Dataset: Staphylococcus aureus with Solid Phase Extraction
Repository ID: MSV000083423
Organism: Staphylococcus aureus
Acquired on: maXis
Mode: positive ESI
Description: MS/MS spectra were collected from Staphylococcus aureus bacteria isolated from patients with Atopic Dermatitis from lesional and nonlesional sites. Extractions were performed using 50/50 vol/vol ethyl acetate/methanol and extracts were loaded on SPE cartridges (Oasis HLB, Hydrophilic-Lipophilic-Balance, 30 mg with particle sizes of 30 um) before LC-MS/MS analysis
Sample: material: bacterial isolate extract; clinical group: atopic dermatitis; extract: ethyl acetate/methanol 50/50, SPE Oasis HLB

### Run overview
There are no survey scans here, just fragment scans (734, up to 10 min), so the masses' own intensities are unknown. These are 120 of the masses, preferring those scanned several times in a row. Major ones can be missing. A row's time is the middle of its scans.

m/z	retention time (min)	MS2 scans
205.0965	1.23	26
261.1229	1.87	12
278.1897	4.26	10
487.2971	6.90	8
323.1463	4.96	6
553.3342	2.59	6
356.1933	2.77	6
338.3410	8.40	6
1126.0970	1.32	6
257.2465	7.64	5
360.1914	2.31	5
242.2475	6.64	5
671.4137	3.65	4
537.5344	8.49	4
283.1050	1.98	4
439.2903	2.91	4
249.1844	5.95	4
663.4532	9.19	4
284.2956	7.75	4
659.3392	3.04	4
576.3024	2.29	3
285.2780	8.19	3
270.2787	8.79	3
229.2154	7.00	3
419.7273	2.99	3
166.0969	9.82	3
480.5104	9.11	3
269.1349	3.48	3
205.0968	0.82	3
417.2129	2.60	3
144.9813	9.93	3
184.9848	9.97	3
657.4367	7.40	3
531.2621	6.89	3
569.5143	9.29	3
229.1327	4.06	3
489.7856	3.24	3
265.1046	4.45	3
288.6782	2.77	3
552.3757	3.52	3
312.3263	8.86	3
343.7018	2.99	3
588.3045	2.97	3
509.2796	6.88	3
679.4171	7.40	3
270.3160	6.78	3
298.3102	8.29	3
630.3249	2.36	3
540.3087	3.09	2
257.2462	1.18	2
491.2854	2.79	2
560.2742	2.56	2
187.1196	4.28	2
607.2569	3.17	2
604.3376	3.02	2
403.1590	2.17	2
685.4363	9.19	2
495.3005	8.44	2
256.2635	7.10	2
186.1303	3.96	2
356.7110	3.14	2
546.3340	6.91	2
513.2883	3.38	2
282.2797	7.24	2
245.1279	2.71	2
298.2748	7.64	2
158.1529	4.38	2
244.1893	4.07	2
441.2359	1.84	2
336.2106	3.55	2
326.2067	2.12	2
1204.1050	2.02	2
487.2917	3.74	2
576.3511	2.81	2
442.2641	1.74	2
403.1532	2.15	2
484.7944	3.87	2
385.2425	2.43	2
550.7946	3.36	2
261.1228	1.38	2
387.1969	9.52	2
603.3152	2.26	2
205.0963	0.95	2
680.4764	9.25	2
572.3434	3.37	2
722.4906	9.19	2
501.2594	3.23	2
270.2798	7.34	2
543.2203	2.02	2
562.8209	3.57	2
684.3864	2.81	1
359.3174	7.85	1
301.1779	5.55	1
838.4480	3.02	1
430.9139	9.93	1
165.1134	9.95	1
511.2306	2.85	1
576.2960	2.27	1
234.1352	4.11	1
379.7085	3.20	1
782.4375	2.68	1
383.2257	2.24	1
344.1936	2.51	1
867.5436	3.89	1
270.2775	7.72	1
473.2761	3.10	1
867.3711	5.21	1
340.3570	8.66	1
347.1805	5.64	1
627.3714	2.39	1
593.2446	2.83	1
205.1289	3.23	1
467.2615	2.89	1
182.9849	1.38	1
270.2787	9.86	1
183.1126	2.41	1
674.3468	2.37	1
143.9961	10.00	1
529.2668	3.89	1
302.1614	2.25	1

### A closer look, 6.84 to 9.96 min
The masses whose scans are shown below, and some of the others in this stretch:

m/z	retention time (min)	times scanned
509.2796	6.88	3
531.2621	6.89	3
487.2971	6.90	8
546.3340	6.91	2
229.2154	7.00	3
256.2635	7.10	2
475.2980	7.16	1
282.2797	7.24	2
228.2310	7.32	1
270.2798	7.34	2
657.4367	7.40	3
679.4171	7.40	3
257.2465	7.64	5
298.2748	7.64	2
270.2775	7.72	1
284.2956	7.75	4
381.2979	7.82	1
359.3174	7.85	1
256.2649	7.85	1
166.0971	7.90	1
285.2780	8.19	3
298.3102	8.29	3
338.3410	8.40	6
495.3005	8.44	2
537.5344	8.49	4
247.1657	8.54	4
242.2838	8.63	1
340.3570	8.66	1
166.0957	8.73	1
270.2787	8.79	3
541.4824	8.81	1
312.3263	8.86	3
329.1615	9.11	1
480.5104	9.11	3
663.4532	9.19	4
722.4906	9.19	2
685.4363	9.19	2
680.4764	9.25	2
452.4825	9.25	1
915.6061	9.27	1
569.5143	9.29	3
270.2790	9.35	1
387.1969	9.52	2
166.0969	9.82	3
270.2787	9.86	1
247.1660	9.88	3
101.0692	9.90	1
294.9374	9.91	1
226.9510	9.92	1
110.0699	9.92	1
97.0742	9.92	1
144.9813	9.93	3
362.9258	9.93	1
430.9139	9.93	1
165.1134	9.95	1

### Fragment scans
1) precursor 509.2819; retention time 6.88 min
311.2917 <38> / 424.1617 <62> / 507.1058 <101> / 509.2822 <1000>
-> Composition C29H43NaO4P+; not identified further. Another ion of the same compound would help confirm this.

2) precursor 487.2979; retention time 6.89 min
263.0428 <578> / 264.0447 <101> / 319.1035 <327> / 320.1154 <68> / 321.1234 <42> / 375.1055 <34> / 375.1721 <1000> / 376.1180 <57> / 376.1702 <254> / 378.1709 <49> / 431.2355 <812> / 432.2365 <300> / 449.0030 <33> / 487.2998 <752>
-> [M+H]+ of C29H43O4P; best candidate, uncertain: CC(C)(C)c1cc2c(c(C(C)(C)C)c1)OP(=O)(O)Oc1c(cc(C(C)(C)C)cc1C(C)(C)C)C2. Confidence 0.56. Class: Organic phosphoric acids and derivatives.
Possible structures for C29H43O4P [M+H]+ (probability):
  CC(C)(C)c1cc2c(c(C(C)(C)C)c1)OP(=O)(O)Oc1c(cc(C(C)(C)C)cc1C(C)(C)C)C2 0.56
  COP1(=O)Oc2c(cc(C(C)(C)C)cc2C(C)(C)C)-c2cc(C(C)(C)C)cc(C(C)(C)C)c2O1 0.03
  CC(C)(C)c1cc(C(C)(C)C)c2cc1Cc1cc(c(C(C)(C)C)cc1C(C)(C)C)OP(=O)(O)O2 0.03
  none of these 0.38
Peak formulas, by exact mass:
  m/z 263.0428 C13H12O4P+
  m/z 321.1234 C17H22O4P+
  m/z 375.1721 C21H28O4P+
  m/z 431.2355 C25H36O4P+ (loss of C4H8)
  m/z 487.2998 C29H44O4P+ precursor

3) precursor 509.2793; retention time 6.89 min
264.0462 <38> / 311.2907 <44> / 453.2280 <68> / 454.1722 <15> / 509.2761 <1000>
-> Elutes with scan 2, and the two masses fit one molecule, C29H43O4P, as [M+H]+ there and [M+Na]+ here. The ion is then C29H43NaO4P+.

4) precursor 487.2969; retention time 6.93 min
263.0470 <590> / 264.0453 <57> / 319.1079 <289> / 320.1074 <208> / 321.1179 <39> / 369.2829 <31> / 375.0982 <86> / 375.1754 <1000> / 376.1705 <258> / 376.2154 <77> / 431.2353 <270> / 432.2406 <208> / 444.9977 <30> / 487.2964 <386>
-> Tentative composition C29H44O4P+. A better scan would help confirm this.

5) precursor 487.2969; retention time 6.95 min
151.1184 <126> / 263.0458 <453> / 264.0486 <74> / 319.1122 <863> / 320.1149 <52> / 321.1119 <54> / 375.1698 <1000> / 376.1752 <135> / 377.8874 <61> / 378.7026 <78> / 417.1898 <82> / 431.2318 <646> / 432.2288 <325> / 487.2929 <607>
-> [M+H]+ of C29H43O4P; best candidate, uncertain: CC(C)(C)c1cc2c(c(C(C)(C)C)c1)OP(=O)(O)Oc1c(cc(C(C)(C)C)cc1C(C)(C)C)C2. Confidence 0.51. Class: Organic phosphoric acids and derivatives. A better scan would help confirm this.
Possible structures for C29H43O4P [M+H]+ (probability):
  CC(C)(C)c1cc2c(c(C(C)(C)C)c1)OP(=O)(O)Oc1c(cc(C(C)(C)C)cc1C(C)(C)C)C2 0.51
  COP1(=O)Oc2c(cc(C(C)(C)C)cc2C(C)(C)C)-c2cc(C(C)(C)C)cc(C(C)(C)C)c2O1 0.03
  CC(C)(C)c1cc(C(C)(C)C)c2cc1Cc1cc(c(C(C)(C)C)cc1C(C)(C)C)OP(=O)(O)O2 0.03
  none of these 0.43
Peak formulas, by exact mass:
  m/z 375.1698 C21H28O4P+
  m/z 431.2318 C25H36O4P+ (loss of C4H8)
  m/z 487.2929 C29H44O4P+ precursor

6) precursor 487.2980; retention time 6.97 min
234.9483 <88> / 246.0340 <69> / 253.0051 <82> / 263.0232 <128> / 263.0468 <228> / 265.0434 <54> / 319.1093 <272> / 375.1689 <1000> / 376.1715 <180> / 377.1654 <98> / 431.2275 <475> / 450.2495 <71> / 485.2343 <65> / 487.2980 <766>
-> [M+H]+ of C29H43O4P; best candidate, uncertain: CC(C)(C)c1cc2c(c(C(C)(C)C)c1)OP(=O)(O)Oc1c(cc(C(C)(C)C)cc1C(C)(C)C)C2. A better scan would help confirm this. Confidence 0.50.
Possible structures for C29H43O4P [M+H]+ (probability):
  CC(C)(C)c1cc2c(c(C(C)(C)C)c1)OP(=O)(O)Oc1c(cc(C(C)(C)C)cc1C(C)(C)C)C2 0.50
  COP1(=O)Oc2c(cc(C(C)(C)C)cc2C(C)(C)C)-c2cc(C(C)(C)C)cc(C(C)(C)C)c2O1 0.03
  CC(C)(C)c1cc(C(C)(C)C)c2cc1Cc1cc(c(C(C)(C)C)cc1C(C)(C)C)OP(=O)(O)O2 0.03
  none of these 0.44
Peak formulas, by exact mass:
  m/z 319.1093 C17H20O4P+
  m/z 375.1689 C21H28O4P+
  m/z 487.2980 C29H44O4P+ precursor

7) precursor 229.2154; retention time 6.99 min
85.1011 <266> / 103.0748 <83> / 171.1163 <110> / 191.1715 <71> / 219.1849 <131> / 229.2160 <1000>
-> Likely formula C14H28O2 ([M+H]+, ion C14H29O2+). Confidence 0.78.
Possible structures for C14H28O2 [M+H]+ (probability):
  Dodecyl acetate, CCCCCCCCCCCCOC(C)=O 0.40
  Methyl-4,8-dimethylundecanate, CCCC(C)CCCC(C)CCC(=O)OC 0.03
  none of these 0.57
Peak formulas, by exact mass:
  m/z 85.1011 C6H13+
  m/z 103.0748 C5H11O2+
  m/z 229.2160 C14H29O2+ precursor

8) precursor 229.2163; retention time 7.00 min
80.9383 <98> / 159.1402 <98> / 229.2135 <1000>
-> Composition C14H29O2+; not identified further. A better scan would help confirm this.

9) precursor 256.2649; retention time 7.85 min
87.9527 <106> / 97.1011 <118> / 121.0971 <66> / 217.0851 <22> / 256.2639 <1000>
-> Tentative composition C16H34NO+.

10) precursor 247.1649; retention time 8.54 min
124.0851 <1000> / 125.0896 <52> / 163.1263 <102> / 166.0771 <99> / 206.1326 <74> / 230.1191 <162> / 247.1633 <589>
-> Tentative composition C12H19N6+. A better scan would help confirm this. Confidence 0.90.
Peak formulas, by exact mass:
  m/z 124.0851 C6H10N3+
  m/z 247.1633 C12H19N6+ precursor

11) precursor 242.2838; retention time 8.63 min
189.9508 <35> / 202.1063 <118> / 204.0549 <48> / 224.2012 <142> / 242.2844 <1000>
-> Tentative composition C16H36N+.

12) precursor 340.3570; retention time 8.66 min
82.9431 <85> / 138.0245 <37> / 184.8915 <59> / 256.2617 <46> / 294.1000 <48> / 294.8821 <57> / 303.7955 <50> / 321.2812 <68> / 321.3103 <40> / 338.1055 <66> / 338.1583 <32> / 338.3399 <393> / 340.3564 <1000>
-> Composition C22H46NO+; not identified further. A better scan would help confirm this.

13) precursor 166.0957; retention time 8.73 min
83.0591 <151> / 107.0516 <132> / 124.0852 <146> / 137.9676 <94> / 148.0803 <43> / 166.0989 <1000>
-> Likely formula C8H11N3O ([M+H]+, ion C8H12N3O+). A better scan would help confirm this. Confidence 0.77.
Peak formulas, by exact mass:
  m/z 83.0591 C4H7N2+ (loss of C4H5NO)
  m/z 124.0852 C6H10N3+ (loss of C2H2O)

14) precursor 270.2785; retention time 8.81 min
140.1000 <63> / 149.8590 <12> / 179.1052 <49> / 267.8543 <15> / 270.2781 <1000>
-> Tentative composition C17H36NO+. May be an in-source fragment.

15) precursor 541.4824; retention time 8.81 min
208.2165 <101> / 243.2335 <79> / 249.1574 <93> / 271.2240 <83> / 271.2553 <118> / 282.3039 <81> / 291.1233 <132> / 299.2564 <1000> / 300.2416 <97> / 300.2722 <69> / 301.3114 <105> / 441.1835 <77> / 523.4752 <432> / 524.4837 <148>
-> Tentative composition C33H65O5+.
Peak formulas, by exact mass:
  m/z 243.2335 C15H31O2+
  m/z 271.2240 C16H31O3+
  m/z 299.2564 C18H35O3+
  m/z 301.3114 C19H41O2+
  m/z 523.4752 C33H63O4+ (loss of H2O)

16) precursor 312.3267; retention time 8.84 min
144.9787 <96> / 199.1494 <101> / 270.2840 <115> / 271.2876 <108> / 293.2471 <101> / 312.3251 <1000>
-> Composition C20H42NO+; not identified further. A better scan would help confirm this.

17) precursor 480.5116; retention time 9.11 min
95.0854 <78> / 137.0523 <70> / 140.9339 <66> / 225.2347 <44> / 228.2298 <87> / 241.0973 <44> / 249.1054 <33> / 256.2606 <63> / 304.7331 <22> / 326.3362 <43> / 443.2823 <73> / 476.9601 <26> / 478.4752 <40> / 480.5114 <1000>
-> Tentative composition C32H66NO+. A better scan would help confirm this.

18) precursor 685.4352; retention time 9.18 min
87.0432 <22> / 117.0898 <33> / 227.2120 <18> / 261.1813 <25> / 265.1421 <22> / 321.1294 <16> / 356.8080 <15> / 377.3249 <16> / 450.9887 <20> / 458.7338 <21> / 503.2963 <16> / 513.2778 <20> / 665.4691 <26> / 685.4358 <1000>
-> Tentative composition C42H63NaO4P+. Another ion of the same compound would help confirm this.

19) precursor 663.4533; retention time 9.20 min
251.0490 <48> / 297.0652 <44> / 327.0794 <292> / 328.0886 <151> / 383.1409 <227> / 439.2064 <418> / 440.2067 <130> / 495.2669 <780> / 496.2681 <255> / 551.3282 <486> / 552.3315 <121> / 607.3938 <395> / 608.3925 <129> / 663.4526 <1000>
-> Level 2: Tris(2,4-di-tert-butylphenyl)phosphate | C42H63O4P | [M+H]+ | CC(C)(C)c1ccc(OP(=O)(Oc2ccc(C(C)(C)C)cc2C(C)(C)C)Oc2ccc(C(C)(C)C)cc2C(C)(C)C)c(C(C)(C)C)c1.
Peak formulas, by exact mass:
  m/z 383.1409 C22H24O4P+
  m/z 439.2064 C26H32O4P+
  m/z 495.2669 C30H40O4P+
  m/z 551.3282 C34H48O4P+
  m/z 607.3938 C38H56O4P+ (loss of C4H8)
  m/z 663.4526 C42H64O4P+ precursor

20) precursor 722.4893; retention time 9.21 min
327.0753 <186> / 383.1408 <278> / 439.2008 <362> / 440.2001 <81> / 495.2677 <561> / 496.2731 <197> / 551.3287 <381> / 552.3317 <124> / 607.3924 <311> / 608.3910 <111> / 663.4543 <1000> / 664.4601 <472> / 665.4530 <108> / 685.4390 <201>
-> Tentative composition C44H69NO5P+. Confidence 0.58.
Peak formulas, by exact mass:
  m/z 327.0753 C18H16O4P+
  m/z 439.2008 C26H32O4P+
  m/z 440.2001 C25H31NO4P+
  m/z 495.2677 C30H40O4P+
  m/z 551.3287 C34H48O4P+
  m/z 607.3924 C38H56O4P+
  m/z 608.3910 C37H55NO4P+
  m/z 663.4543 C42H64O4P+ (loss of C2H5NO)

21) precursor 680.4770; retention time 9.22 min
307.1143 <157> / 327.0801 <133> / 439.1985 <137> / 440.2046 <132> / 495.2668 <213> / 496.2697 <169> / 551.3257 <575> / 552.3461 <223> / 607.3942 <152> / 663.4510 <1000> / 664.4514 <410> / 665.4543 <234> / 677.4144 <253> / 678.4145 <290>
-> Comes out with scan 19, and together they fit one molecule, C42H63O4P, as [M+H]+ there and [M+NH4]+ here. So this ion is probably C42H67NO4P+.
Peak formulas, by exact mass:
  m/z 439.1985 C26H32O4P+
  m/z 495.2668 C30H40O4P+
  m/z 551.3257 C34H48O4P+
  m/z 607.3942 C38H56O4P+ (loss of C4H11N)
  m/z 663.4510 C42H64O4P+ (loss of NH3)

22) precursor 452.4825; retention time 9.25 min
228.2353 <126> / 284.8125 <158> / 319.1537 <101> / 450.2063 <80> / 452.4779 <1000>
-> Tentative composition C30H62NO+. A better scan would help confirm this.

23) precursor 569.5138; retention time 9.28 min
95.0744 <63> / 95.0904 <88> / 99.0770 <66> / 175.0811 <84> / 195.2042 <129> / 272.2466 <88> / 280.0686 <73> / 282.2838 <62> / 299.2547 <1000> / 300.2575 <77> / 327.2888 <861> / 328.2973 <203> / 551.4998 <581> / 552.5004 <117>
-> Likely formula C35H68O5 ([M+H]+, ion C35H69O5+). A better scan would help confirm this. Confidence 0.70.
Peak formulas, by exact mass:
  m/z 299.2547 C18H35O3+
  m/z 327.2888 C20H39O3+
  m/z 551.4998 C35H67O4+ (loss of H2O)

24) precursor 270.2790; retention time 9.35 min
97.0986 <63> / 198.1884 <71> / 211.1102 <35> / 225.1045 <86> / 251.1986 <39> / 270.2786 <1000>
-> Tentative composition C17H36NO+. A better scan would help confirm this.

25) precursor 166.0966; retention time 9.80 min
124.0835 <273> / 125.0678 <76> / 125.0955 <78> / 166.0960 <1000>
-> Composition C8H12N3O+; not identified further. A better scan would help confirm this.

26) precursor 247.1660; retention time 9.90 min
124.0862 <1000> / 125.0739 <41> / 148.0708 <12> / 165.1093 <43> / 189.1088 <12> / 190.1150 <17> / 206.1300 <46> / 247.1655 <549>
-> Tentative composition C12H19N6+. Confidence 0.73.
Peak formulas, by exact mass:
  m/z 124.0862 C6H10N3+
  m/z 247.1655 C12H19N6+ precursor

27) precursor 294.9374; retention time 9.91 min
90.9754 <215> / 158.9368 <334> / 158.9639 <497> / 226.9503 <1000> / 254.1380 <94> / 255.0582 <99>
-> Likely salt cluster ion. Confidence 0.97.

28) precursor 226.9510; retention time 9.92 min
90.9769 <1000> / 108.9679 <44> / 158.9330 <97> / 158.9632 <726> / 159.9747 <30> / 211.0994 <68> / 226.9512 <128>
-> Likely salt cluster ion. Confidence 0.80.

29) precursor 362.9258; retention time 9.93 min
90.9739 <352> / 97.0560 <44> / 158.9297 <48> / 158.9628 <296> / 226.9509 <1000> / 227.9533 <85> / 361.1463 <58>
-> Likely salt cluster ion. Confidence 0.80.

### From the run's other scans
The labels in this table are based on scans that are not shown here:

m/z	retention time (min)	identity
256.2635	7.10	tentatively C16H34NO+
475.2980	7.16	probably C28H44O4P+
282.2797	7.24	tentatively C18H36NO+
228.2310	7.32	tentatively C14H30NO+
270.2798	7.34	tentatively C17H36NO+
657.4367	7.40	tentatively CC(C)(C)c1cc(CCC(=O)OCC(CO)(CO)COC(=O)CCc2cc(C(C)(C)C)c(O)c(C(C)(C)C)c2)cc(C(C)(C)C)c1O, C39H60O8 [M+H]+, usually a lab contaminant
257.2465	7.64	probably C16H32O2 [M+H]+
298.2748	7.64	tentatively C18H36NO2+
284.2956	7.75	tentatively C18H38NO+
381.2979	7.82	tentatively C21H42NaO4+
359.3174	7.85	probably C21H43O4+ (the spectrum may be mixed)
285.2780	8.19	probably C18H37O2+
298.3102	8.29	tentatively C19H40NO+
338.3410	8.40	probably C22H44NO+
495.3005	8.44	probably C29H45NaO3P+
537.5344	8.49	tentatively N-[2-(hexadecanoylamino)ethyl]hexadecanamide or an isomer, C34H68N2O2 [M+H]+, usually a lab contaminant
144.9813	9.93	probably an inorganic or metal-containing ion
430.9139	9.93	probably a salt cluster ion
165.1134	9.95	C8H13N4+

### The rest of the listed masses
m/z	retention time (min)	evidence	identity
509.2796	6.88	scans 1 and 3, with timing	probably [M+Na]+ of the molecule that gives 487.2971 (C29H43O4P), usually a lab contaminant
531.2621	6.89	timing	probably [M+2Na-H]+ of the molecule that gives 487.2971 (C29H43O4P), usually a lab contaminant
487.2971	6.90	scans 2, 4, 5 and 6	tentatively CC(C)(C)c1cc2c(c(C(C)(C)C)c1)OP(=O)(O)Oc1c(cc(C(C)(C)C)cc1C(C)(C)C)C2, C29H43O4P [M+H]+, usually a lab contaminant
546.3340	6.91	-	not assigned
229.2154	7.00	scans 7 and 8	probably C14H28O2 [M+H]+
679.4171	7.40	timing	probably [M+Na]+ of the molecule that gives 657.4367 (C39H60O8), usually a lab contaminant
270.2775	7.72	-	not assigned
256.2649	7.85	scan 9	tentatively C16H34NO+
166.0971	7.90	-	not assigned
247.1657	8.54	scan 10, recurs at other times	tentatively C12H19N6+ (perhaps background, or a peak's tail)
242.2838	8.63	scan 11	tentatively C16H36N+
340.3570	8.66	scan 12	probably C22H46NO+
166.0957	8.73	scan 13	probably C8H11N3O [M+H]+
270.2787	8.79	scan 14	tentatively C17H36NO+
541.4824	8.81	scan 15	tentatively C33H65O5+
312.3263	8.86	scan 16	probably C20H42NO+
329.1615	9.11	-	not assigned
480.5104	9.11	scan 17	tentatively C32H66NO+
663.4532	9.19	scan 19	putatively Tris(2,4-di-tert-butylphenyl)phosphate, C42H63O4P [M+H]+, usually a lab contaminant
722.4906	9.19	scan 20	tentatively C44H69NO5P+
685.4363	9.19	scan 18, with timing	probably [M+Na]+ of the molecule that gives 663.4532 (putatively Tris(2,4-di-tert-butylphenyl)phosphate), usually a lab contaminant
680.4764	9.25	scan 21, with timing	probably [M+NH4]+ of the molecule that gives 663.4532 (putatively Tris(2,4-di-tert-butylphenyl)phosphate), usually a lab contaminant
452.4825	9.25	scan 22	tentatively C30H62NO+
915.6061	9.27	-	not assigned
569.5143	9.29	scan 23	probably C35H68O5 [M+H]+
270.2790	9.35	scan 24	tentatively C17H36NO+
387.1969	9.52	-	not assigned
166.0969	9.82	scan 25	probably C8H12N3O+
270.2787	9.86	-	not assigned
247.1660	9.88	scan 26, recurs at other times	tentatively C12H19N6+ (perhaps background, or a peak's tail)
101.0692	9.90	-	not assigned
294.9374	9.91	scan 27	probably a salt cluster ion
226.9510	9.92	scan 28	probably a salt cluster ion
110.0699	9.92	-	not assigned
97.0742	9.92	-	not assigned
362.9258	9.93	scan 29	probably a salt cluster ion

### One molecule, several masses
- At 6.90 min, 3 masses probably come from one molecule, tentatively CC(C)(C)c1cc2c(c(C(C)(C)C)c1)OP(=O)(O)Oc1c(cc(C(C)(C)C)cc1C(C)(C)C)C2 (C29H43O4P), usually a lab contaminant: 487.2971 [M+H]+, 509.2796 [M+Na]+ and 531.2621 [M+2Na-H]+.
- At 7.40 min, 2 masses probably come from one molecule, tentatively CC(C)(C)c1cc(CCC(=O)OCC(CO)(CO)COC(=O)CCc2cc(C(C)(C)C)c(O)c(C(C)(C)C)c2)cc(C(C)(C)C)c1O (C39H60O8), usually a lab contaminant: 657.4367 [M+H]+ and 679.4171 [M+Na]+.
- At 9.19 min, 3 masses probably come from one molecule, putatively Tris(2,4-di-tert-butylphenyl)phosphate (C42H63O4P), usually a lab contaminant: 663.4532 [M+H]+, 685.4363 [M+Na]+ and 680.4764 [M+NH4]+.